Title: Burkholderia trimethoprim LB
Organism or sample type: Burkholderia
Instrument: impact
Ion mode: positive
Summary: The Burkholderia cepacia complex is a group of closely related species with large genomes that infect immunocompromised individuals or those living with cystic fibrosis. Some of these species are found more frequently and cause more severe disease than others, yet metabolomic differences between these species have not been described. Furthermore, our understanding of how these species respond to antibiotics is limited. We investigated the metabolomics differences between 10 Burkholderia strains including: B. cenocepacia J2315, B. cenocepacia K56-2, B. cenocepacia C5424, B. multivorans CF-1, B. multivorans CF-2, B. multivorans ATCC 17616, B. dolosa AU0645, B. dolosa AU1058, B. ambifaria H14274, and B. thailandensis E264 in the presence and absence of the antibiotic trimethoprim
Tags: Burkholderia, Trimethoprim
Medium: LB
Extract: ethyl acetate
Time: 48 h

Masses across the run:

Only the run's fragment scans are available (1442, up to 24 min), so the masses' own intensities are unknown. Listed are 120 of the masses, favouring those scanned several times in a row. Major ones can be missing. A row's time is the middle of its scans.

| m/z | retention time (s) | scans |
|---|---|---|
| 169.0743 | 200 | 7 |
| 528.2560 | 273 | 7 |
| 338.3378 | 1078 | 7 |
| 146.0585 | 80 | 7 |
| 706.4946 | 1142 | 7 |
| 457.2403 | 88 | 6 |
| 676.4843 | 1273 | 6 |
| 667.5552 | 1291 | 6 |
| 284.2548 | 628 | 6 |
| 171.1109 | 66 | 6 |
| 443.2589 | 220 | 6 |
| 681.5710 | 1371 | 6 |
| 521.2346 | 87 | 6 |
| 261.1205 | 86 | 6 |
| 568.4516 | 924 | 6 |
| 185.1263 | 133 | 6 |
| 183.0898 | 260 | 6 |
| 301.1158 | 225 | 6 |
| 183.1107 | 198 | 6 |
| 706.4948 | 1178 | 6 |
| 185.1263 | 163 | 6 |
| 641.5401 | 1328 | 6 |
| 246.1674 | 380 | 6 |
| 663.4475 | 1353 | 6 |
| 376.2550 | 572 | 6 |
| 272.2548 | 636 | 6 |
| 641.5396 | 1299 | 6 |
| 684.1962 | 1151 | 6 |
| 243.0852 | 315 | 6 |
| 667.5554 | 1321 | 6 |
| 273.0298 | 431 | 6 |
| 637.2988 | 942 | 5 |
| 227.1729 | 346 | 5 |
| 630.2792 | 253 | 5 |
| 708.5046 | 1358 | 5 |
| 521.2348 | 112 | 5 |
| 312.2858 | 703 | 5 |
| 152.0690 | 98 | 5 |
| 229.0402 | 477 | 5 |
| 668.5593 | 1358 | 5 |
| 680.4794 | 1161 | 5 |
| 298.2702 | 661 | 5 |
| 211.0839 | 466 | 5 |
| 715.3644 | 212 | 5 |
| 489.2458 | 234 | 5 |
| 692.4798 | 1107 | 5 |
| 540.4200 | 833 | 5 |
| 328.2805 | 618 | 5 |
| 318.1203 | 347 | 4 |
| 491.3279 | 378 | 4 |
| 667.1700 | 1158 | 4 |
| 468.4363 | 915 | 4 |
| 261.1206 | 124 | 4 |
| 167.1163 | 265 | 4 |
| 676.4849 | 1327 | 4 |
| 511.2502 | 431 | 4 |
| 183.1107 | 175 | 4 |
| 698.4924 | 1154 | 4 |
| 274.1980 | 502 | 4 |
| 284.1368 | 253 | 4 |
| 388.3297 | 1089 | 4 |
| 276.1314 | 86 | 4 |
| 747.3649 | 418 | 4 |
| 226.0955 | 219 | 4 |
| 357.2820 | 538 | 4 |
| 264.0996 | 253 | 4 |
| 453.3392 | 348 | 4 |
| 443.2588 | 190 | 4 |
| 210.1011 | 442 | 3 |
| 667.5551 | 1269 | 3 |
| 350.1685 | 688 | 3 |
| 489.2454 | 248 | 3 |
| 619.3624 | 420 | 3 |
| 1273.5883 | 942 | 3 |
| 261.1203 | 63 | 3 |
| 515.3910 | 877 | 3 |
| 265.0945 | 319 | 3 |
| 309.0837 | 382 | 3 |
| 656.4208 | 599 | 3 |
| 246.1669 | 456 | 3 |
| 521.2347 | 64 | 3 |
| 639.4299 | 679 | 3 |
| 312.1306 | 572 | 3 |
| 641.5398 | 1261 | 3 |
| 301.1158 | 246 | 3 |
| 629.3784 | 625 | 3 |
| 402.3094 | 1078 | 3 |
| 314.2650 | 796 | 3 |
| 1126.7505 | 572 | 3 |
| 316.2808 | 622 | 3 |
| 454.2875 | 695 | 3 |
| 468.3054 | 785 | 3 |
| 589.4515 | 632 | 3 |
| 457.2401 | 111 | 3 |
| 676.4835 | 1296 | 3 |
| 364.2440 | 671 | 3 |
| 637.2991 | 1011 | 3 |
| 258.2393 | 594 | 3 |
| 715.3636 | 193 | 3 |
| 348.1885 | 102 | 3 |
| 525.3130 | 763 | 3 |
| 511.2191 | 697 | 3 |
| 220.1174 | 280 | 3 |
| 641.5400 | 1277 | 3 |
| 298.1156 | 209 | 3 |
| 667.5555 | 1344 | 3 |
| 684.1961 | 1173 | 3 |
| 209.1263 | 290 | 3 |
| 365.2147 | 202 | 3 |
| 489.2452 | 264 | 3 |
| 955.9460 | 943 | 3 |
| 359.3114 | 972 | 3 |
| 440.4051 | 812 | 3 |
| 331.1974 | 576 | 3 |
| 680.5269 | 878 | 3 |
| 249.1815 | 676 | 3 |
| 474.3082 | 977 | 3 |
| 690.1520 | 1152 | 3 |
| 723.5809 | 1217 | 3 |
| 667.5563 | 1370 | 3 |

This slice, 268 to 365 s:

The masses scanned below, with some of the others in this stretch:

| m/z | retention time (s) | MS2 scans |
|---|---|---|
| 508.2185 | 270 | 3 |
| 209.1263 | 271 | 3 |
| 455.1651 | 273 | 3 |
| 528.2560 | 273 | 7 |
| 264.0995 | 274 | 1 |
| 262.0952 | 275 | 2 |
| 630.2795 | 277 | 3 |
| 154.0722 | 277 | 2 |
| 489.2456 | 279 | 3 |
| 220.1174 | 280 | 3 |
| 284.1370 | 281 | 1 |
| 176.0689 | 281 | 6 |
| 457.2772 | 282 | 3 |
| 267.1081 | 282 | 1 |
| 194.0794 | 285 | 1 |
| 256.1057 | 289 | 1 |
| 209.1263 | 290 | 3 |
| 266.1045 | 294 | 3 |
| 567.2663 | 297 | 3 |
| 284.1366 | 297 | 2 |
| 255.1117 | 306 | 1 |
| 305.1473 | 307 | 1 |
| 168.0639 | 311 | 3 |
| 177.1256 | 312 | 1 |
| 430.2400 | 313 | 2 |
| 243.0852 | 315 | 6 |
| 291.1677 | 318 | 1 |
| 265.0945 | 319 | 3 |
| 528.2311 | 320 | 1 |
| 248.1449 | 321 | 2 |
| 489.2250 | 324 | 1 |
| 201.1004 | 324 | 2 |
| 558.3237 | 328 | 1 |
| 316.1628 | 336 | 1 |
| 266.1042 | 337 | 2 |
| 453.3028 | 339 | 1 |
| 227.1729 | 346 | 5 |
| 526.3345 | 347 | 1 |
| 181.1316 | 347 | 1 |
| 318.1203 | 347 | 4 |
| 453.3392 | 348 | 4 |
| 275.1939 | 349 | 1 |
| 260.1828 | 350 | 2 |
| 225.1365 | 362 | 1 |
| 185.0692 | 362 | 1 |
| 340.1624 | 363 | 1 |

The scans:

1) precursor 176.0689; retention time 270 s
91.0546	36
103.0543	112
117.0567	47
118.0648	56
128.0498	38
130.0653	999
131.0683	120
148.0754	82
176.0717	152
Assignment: [M+H]+ of C10H9NO2, probably Indole-3-acetic acid, O=C(O)Cc1c[nH]c2ccccc12.
Chance of each structure for C10H9NO2 [M+H]+: Indole-3-acetic acid, O=C(O)Cc1c[nH]c2ccccc12, p=0.70; none of these, p=0.30
Peak formulas, by exact mass: 176.0717: precursor; 148.0754: C9H10NO+; 130.0653: C9H8N+ indolylmethyl (quinolinium); 118.0648: C8H8N+; 103.0543: C8H7+

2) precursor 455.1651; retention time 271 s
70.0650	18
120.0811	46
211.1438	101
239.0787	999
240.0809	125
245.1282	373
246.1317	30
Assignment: Ion formula probably C24H24N4NaO4+.
Peak formulas, by exact mass: 120.0811: C8H10N+

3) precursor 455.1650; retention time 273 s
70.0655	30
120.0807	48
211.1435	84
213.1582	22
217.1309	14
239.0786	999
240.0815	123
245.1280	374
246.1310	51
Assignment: Ion formula probably C24H24N4NaO4+.
Peak formulas, by exact mass: 120.0807: C8H10N+

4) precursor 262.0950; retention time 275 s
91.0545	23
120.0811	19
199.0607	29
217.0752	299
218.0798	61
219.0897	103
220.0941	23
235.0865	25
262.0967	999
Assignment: Tentatively 10H-indolo[3,2-b]quinoline-11-carboxamide, NC(=O)c1c2ccccc2nc2c1[nH]c1ccccc12 (C16H11N3O, [M+H]+).
Chance of each structure for C16H11N3O [M+H]+: 10H-indolo[3,2-b]quinoline-11-carboxamide, NC(=O)c1c2ccccc2nc2c1[nH]c1ccccc12, p=0.63; none of these, p=0.37
Peak formulas, by exact mass: 262.0967: precursor; 235.0865: C15H11N2O+; 219.0897: C15H11N2+; 217.0752: C15H9N2+; 91.0545: C7H7+

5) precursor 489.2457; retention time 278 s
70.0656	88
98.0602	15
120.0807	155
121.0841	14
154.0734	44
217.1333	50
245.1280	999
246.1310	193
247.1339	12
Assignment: Composition C28H33N4O4+; not identified further.
Peak formulas, by exact mass: 245.1280: C14H17N2O2+; 217.1333: C13H17N2O+; 120.0807: C8H10N+; 70.0656: C4H8N+

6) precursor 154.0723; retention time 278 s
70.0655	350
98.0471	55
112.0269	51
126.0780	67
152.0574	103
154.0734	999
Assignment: Precursor loses CO to 126.0780. Formula: undetermined. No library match.

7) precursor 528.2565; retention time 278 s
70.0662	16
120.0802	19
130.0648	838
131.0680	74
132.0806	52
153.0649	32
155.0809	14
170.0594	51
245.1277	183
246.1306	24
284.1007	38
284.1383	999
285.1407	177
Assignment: Composition C30H34N5O4+; not identified further.
Peak formulas, by exact mass: 284.1383: C16H18N3O2+; 245.1277: C14H17N2O2+; 170.0594: C11H8NO+; 132.0806: C9H10N+; 130.0648: C9H8N+

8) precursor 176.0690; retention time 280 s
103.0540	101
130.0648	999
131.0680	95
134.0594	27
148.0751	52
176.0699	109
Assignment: [M+H]+ of C10H9NO2, probably Indole-3-acetic acid, O=C(O)Cc1c[nH]c2ccccc12.
Chance of each structure for C10H9NO2 [M+H]+: Indole-3-acetic acid, O=C(O)Cc1c[nH]c2ccccc12, p=0.71; none of these, p=0.29
Peak formulas, by exact mass: 176.0699: precursor; 148.0751: C9H10NO+; 130.0648: C9H8N+ indolylmethyl (quinolinium); 103.0540: C8H7+

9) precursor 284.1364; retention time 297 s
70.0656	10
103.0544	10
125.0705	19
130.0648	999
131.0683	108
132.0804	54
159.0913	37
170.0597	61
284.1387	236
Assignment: cyclo(L-Trp-L-Pro), O=C1NC(Cc2c[nH]c3ccccc23)C(=O)N2CCCC12 or a close isomer (C16H17N3O2, [M+H]+).
Peak formulas, by exact mass: 284.1387: precursor; 170.0597: C11H8NO+; 132.0804: C9H10N+; 130.0648: C9H8N+

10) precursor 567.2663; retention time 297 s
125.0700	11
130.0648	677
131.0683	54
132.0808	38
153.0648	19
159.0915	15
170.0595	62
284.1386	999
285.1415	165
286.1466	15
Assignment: Appears at about the same time as scan 9, and together they fit one molecule, C16H17N3O2, as [M+H]+ there and [2M+H]+ here. That would make the ion C32H35N6O4+.
Peak formulas, by exact mass: 284.1386: C16H18N3O2+; 170.0595: C11H8NO+; 130.0648: C9H8N+

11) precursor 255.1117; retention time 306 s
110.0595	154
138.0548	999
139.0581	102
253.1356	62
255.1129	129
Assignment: C15H15N2O2+; most likely C15H14N2O2 as [M+H]+. No structure assigned. Class: Indoles and derivatives.
Chance of each structure for C15H14N2O2 [M+H]+: O=C1NCCC=C1CC(=O)c1c[nH]c2ccccc12, p=0.09; Cn1cc(O)c(=O)cc1Cn1cc2ccccc2c1 (in silico), p=0.04; none of these, p=0.87
Peak formulas, by exact mass: 255.1129: precursor; 138.0548: C7H8NO2+; 110.0595: C6H8NO+

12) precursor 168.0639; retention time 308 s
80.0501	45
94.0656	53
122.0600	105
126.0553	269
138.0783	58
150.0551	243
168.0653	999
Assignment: C8H10NO3+; most likely C8H9NO3 as [M+H]+. No structure assigned.
Chance of each structure for C8H9NO3 [M+H]+: 2-acetyl-3-hydroxy-1-methylpyridin-4-one, CC(=O)c1c(O)c(=O)ccn1C, p=0.06; Pyridoxal, Cc1ncc(CO)c(C=O)c1O, p=0.05; none of these, p=0.89
Peak formulas, by exact mass: 168.0653: precursor; 150.0551: C8H8NO2+; 126.0553: C6H8NO2+; 122.0600: C7H8NO+; 94.0656: C6H8N+; 80.0501: C5H6N+

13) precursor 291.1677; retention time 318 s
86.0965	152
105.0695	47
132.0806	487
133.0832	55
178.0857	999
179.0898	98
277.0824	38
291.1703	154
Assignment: C16H23N2O3+; most likely C16H22N2O3 as [M+H]+. No structure assigned. Class: Carboxylic acids and derivatives.
Chance of each structure for C16H22N2O3 [M+H]+: CCC(C)C(N)C(=O)N1Cc2ccccc2CC1C(=O)O, p=0.14; CC(C)CC(N)C(=O)N1Cc2ccccc2CC1C(=O)O, p=0.12; none of these, p=0.74
Peak formulas, by exact mass: 291.1703: precursor; 178.0857: C10H12NO2+; 132.0806: C9H10N+; 105.0695: C8H9+; 86.0965: C5H12N+

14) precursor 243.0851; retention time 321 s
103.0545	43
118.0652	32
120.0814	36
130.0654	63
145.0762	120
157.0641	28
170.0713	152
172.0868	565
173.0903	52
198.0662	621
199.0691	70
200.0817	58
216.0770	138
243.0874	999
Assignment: lumichrome, Cc1cc2nc3[nH]c(=O)[nH]c(=O)c3nc2cc1C; C12H10N4O2, [M+H]+. No standard was run. Class: Pteridines and derivatives.
Chance of each structure for C12H10N4O2 [M+H]+: lumichrome, Cc1cc2nc3[nH]c(=O)[nH]c(=O)c3nc2cc1C, p=0.93; none of these, p=0.07
Peak formulas, by exact mass: 243.0874: precursor; 216.0770: C11H10N3O2+; 200.0817: C11H10N3O+; 198.0662: C11H8N3O+; 172.0868: C10H10N3+; 170.0713: C10H8N3+; 145.0762: C9H9N2+; 130.0654: C9H8N+; 118.0652: C8H8N+; 103.0545: C8H7+

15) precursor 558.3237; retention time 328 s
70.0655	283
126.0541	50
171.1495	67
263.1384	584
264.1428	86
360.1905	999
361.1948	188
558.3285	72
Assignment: Likely CC(C)C(N)C(=O)NC(C(=O)N1CCCC1C(=O)N1CCCC1C(=O)NC(Cc1ccccc1)C(=O)O)C(C)C or a close isomer (C29H43N5O6, [M+H]+). Class: Polypeptides.
Peak formulas, by exact mass: 558.3285: precursor; 263.1384: C14H19N2O3+; 171.1495: C9H19N2O+; 126.0541: C6H8NO2+; 70.0655: C4H8N+

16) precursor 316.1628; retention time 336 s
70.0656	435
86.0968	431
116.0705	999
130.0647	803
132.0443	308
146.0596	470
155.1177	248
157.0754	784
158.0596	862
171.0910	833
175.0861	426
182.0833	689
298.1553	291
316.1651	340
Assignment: Ion formula probably C17H22N3O3+.
Chance of each structure for C17H21N3O3 [M+H]+: CC(C)CC1NC(=O)C2CC3(O)c4ccccc4NC3N2C1=O, p=0.21; none of these, p=0.79
Peak formulas, by exact mass: 316.1651: precursor; 298.1553: C17H20N3O2+; 175.0861: C10H11N2O+; 171.0910: C11H11N2+; 158.0596: C10H8NO+; 157.0754: C10H9N2+; 155.1177: C8H15N2O+; 146.0596: C9H8NO+; 132.0443: C8H6NO+; 130.0647: C9H8N+; 116.0705: C5H10NO2+; 86.0968: C5H12N+; 70.0656: C4H8N+

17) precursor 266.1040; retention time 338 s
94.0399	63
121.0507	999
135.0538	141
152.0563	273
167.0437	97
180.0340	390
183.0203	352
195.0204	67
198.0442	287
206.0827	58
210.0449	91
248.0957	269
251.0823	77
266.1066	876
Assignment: C11H16N5OS+; most likely C11H15N5OS as [M+H]+. No structure assigned.
Chance of each structure for C11H15N5OS [M+H]+: CC(C)=CCNc1nc(S(C)=O)nc2nc[nH]c12 (in silico), p=0.21; none of these, p=0.79
Peak formulas, by exact mass: 266.1066: precursor; 248.0957: C11H14N5S+; 210.0449: C7H8N5OS+; 198.0442: C6H8N5OS+; 180.0340: C6H6N5S+; 152.0563: C5H6N5O+; 121.0507: C5H5N4+; 94.0399: C4H4N3+

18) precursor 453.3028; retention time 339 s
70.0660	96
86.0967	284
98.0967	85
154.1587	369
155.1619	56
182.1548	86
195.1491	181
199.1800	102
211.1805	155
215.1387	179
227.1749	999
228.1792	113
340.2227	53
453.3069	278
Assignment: C23H41N4O5+; most likely C23H40N4O5 as [M+H]+. No structure assigned.
Peak formulas, by exact mass: 453.3069: precursor; 340.2227: C17H30N3O4+; 227.1749: C12H23N2O2+; 215.1387: C10H19N2O3+; 211.1805: C12H23N2O+; 199.1800: C11H23N2O+; 195.1491: C11H19N2O+; 182.1548: C11H20NO+; 154.1587: C10H20N+; 98.0967: C6H12N+; 86.0967: C5H12N+; 70.0660: C4H8N+

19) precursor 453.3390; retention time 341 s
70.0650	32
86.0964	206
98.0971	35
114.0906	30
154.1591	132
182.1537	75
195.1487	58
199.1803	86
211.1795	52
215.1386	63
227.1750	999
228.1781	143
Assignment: The ion at 227.1750 would be the monomer if this is a proton-bound dimer. Fragments with one fitting formula: 154.1591 C10H20N+, 86.0964 C5H12N+. Possible markers: 86.0964 (leucine or isoleucine immonium). Formula: undetermined. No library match.

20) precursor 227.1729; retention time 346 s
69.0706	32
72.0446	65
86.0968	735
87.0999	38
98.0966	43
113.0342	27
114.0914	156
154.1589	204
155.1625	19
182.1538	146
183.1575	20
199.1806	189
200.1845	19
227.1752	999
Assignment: [M+H]+ of C12H22N2O2; a weak lead is Cyclo(L-leucyl-leucyl), CC(C)CC1NC(=O)C(CC(C)C)NC1=O or something close to it.
Peak formulas, by exact mass: 227.1752: precursor; 199.1806: C11H23N2O+; 182.1538: C11H20NO+; 154.1589: C10H20N+; 114.0914: C6H12NO+; 98.0966: C6H12N+; 86.0968: C5H12N+; 72.0446: C3H6NO+; 69.0706: C5H9+

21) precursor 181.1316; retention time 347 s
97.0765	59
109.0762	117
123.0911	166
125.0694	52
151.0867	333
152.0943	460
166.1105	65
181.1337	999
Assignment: C10H17N2O+; most likely C10H16N2O as [M+H]+. No structure assigned.
Chance of each structure for C10H16N2O [M+H]+: 5-sec-Butyl-3-methoxy-2-methylpyrazine, CCC(C)c1cnc(C)c(OC)n1, p=0.10; CCc1ncc(C(C)CC)[nH]c1=O (in silico), p=0.03; none of these, p=0.87
Peak formulas, by exact mass: 181.1337: precursor; 151.0867: C8H11N2O+; 125.0694: C6H9N2O+; 123.0911: C7H11N2+; 109.0762: C6H9N2+; 97.0765: C5H9N2+

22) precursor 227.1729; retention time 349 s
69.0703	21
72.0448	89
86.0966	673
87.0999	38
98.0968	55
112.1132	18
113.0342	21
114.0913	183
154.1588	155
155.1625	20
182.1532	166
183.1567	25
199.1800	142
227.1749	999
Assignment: [M+H]+ of C12H22N2O2; a weak lead is Cyclo(L-leucyl-leucyl), CC(C)CC1NC(=O)C(CC(C)C)NC1=O or something close to it.
Peak formulas, by exact mass: 227.1749: precursor; 199.1800: C11H23N2O+; 182.1532: C11H20NO+; 154.1588: C10H20N+; 114.0913: C6H12NO+; 98.0968: C6H12N+; 86.0966: C5H12N+; 72.0448: C3H6NO+

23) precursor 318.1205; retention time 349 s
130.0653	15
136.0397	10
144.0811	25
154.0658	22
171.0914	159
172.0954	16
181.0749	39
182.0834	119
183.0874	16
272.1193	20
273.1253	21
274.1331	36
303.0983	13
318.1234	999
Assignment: Composition C19H16N3O2+; not identified further.
Peak formulas, by exact mass: 318.1234: precursor; 274.1331: C18H16N3+; 272.1193: C18H14N3+; 181.0749: C12H9N2+; 171.0914: C11H11N2+; 154.0658: C11H8N+; 144.0811: C10H10N+; 136.0397: C7H6NO2+; 130.0653: C9H8N+

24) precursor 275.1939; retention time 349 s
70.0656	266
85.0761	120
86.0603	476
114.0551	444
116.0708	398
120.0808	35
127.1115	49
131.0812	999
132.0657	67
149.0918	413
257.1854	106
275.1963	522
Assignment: C13H27N2O4+; most likely C13H26N2O4 as [M+H]+. No structure assigned.
Chance of each structure for C13H26N2O4 [M+H]+: CCCCCCCC(=O)N(O)CCCC(N)C(=O)O (in silico), p=0.13; none of these, p=0.87
Peak formulas, by exact mass: 275.1963: precursor; 257.1854: C13H25N2O3+; 149.0918: C5H13N2O3+; 132.0657: C5H10NO3+; 131.0812: C5H11N2O2+; 127.1115: C8H15O+; 116.0708: C5H10NO2+; 114.0551: C5H8NO2+; 86.0603: C4H8NO+; 85.0761: C4H9N2+; 70.0656: C4H8N+

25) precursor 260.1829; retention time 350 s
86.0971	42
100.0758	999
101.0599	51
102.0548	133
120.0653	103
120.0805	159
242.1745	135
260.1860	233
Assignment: Ion formula probably C13H26NO4+.
Peak formulas, by exact mass: 260.1860: precursor; 242.1745: C13H24NO3+; 120.0805: C8H10N+; 120.0653: C4H10NO3+; 102.0548: C4H8NO2+; 101.0599: C5H9O2+; 100.0758: C5H10NO+; 86.0971: C5H12N+

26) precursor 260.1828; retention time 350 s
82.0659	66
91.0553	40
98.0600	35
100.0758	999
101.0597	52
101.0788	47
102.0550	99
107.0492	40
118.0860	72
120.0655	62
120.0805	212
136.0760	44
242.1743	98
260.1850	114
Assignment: Ion formula probably C13H26NO4+.
Peak formulas, by exact mass: 260.1850: precursor; 242.1743: C13H24NO3+; 136.0760: C8H10NO+; 120.0805: C8H10N+; 120.0655: C4H10NO3+; 118.0860: C5H12NO2+; 107.0492: C7H7O+; 102.0550: C4H8NO2+; 101.0597: C5H9O2+; 100.0758: C5H10NO+; 82.0659: C5H8N+

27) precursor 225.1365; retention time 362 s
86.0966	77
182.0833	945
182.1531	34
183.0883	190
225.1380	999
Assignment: C15H17N2+; most likely C15H16N2 as [M+H]+. No structure assigned.
Peak formulas, by exact mass: 225.1380: precursor; 86.0966: C5H12N+

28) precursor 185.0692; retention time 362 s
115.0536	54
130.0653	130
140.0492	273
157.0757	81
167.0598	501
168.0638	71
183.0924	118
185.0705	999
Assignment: C11H9N2O+; most likely C11H8N2O as [M+H]+. No structure assigned.
Peak formulas, by exact mass: 185.0705: precursor; 167.0598: C11H7N2+; 157.0757: C10H9N2+; 140.0492: C10H6N+; 130.0653: C9H8N+; 115.0536: C9H7+

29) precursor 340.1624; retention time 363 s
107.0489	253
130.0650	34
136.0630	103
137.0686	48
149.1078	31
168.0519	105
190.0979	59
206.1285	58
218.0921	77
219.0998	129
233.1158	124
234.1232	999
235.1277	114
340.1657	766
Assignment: C19H22N3O3+; most likely C19H21N3O3 as [M+H]+. No structure assigned.
Peak formulas, by exact mass: 340.1657: precursor; 234.1232: C12H16N3O2+; 233.1158: C14H17O3+; 218.0921: C11H12N3O2+; 206.1285: C11H16N3O+; 190.0979: C10H12N3O+; 107.0489: C7H7O+

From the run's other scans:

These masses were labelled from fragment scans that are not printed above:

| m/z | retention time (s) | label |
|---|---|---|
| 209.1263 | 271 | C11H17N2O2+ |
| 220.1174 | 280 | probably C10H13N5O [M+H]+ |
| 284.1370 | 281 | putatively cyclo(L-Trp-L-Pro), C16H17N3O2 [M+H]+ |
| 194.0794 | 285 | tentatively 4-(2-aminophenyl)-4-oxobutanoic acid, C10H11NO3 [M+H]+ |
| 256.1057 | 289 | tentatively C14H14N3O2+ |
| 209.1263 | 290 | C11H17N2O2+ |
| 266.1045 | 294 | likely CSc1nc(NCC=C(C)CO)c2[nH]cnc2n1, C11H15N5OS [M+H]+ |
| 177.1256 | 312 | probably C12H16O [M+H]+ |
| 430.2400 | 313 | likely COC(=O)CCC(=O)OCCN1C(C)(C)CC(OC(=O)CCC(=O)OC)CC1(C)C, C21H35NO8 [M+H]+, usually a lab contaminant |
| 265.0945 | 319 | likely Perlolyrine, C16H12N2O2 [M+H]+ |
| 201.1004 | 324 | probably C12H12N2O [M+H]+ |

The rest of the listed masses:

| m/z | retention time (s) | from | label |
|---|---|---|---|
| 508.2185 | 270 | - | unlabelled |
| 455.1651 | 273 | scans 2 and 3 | tentatively C24H24N4NaO4+ |
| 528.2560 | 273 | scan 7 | C30H34N5O4+ |
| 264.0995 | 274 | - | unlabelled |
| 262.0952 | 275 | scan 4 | tentatively 10H-indolo[3,2-b]quinoline-11-carboxamide, C16H11N3O [M+H]+ |
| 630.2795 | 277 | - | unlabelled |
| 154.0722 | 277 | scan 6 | unlabelled |
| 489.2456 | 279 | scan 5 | C28H33N4O4+ |
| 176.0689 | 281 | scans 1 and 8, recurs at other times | likely Indole-3-acetic acid, C10H9NO2 [M+H]+ (perhaps background, or a peak's tail) |
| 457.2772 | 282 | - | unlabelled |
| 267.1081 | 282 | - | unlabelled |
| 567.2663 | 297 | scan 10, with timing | probably [2M+H]+ of the molecule that gives 284.1366 (cyclo(L-Trp-L-Pro) or an isomer) |
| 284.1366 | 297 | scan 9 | cyclo(L-Trp-L-Pro) or an isomer, C16H17N3O2 [M+H]+ |
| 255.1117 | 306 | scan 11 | probably C15H14N2O2 [M+H]+ |
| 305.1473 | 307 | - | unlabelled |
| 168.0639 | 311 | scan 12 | probably C8H9NO3 [M+H]+ |
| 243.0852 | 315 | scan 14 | lumichrome, C12H10N4O2 [M+H]+ |
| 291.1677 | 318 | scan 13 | probably C16H22N2O3 [M+H]+ |
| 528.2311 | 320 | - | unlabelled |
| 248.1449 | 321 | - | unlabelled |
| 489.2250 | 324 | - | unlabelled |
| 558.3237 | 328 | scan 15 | likely CC(C)C(N)C(=O)NC(C(=O)N1CCCC1C(=O)N1CCCC1C(=O)NC(Cc1ccccc1)C(=O)O)C(C)C or an isomer, C29H43N5O6 [M+H]+ |
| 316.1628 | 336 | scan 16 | tentatively C17H22N3O3+ |
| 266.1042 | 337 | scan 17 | probably C11H15N5OS [M+H]+ |
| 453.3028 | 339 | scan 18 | probably C23H40N4O5 [M+H]+ |
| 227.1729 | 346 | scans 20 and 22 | tentatively Cyclo(L-leucyl-leucyl) or an isomer, C12H22N2O2 [M+H]+ |
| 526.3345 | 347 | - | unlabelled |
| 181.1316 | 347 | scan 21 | probably C10H16N2O [M+H]+ |
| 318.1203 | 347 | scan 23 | C19H16N3O2+ |
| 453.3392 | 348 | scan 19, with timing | probably [2M+H]+ of the molecule that gives 227.1729 (tentatively Cyclo(L-leucyl-leucyl) or an isomer) |
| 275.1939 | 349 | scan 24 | probably C13H26N2O4 [M+H]+ |
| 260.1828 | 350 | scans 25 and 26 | tentatively C13H26NO4+ |
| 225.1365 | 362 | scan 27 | probably C15H16N2 [M+H]+ |
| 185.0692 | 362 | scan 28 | probably C11H8N2O [M+H]+ |
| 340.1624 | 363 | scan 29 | probably C19H21N3O3 [M+H]+ |

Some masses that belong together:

- At 297 s, 2 masses probably come from one molecule, cyclo(L-Trp-L-Pro) or an isomer (C16H17N3O2): 284.1366 [M+H]+ and 567.2663 [2M+H]+.
- At 346 s, 2 masses probably come from one molecule, tentatively Cyclo(L-leucyl-leucyl) or an isomer (C12H22N2O2): 227.1729 [M+H]+ and 453.3392 [2M+H]+.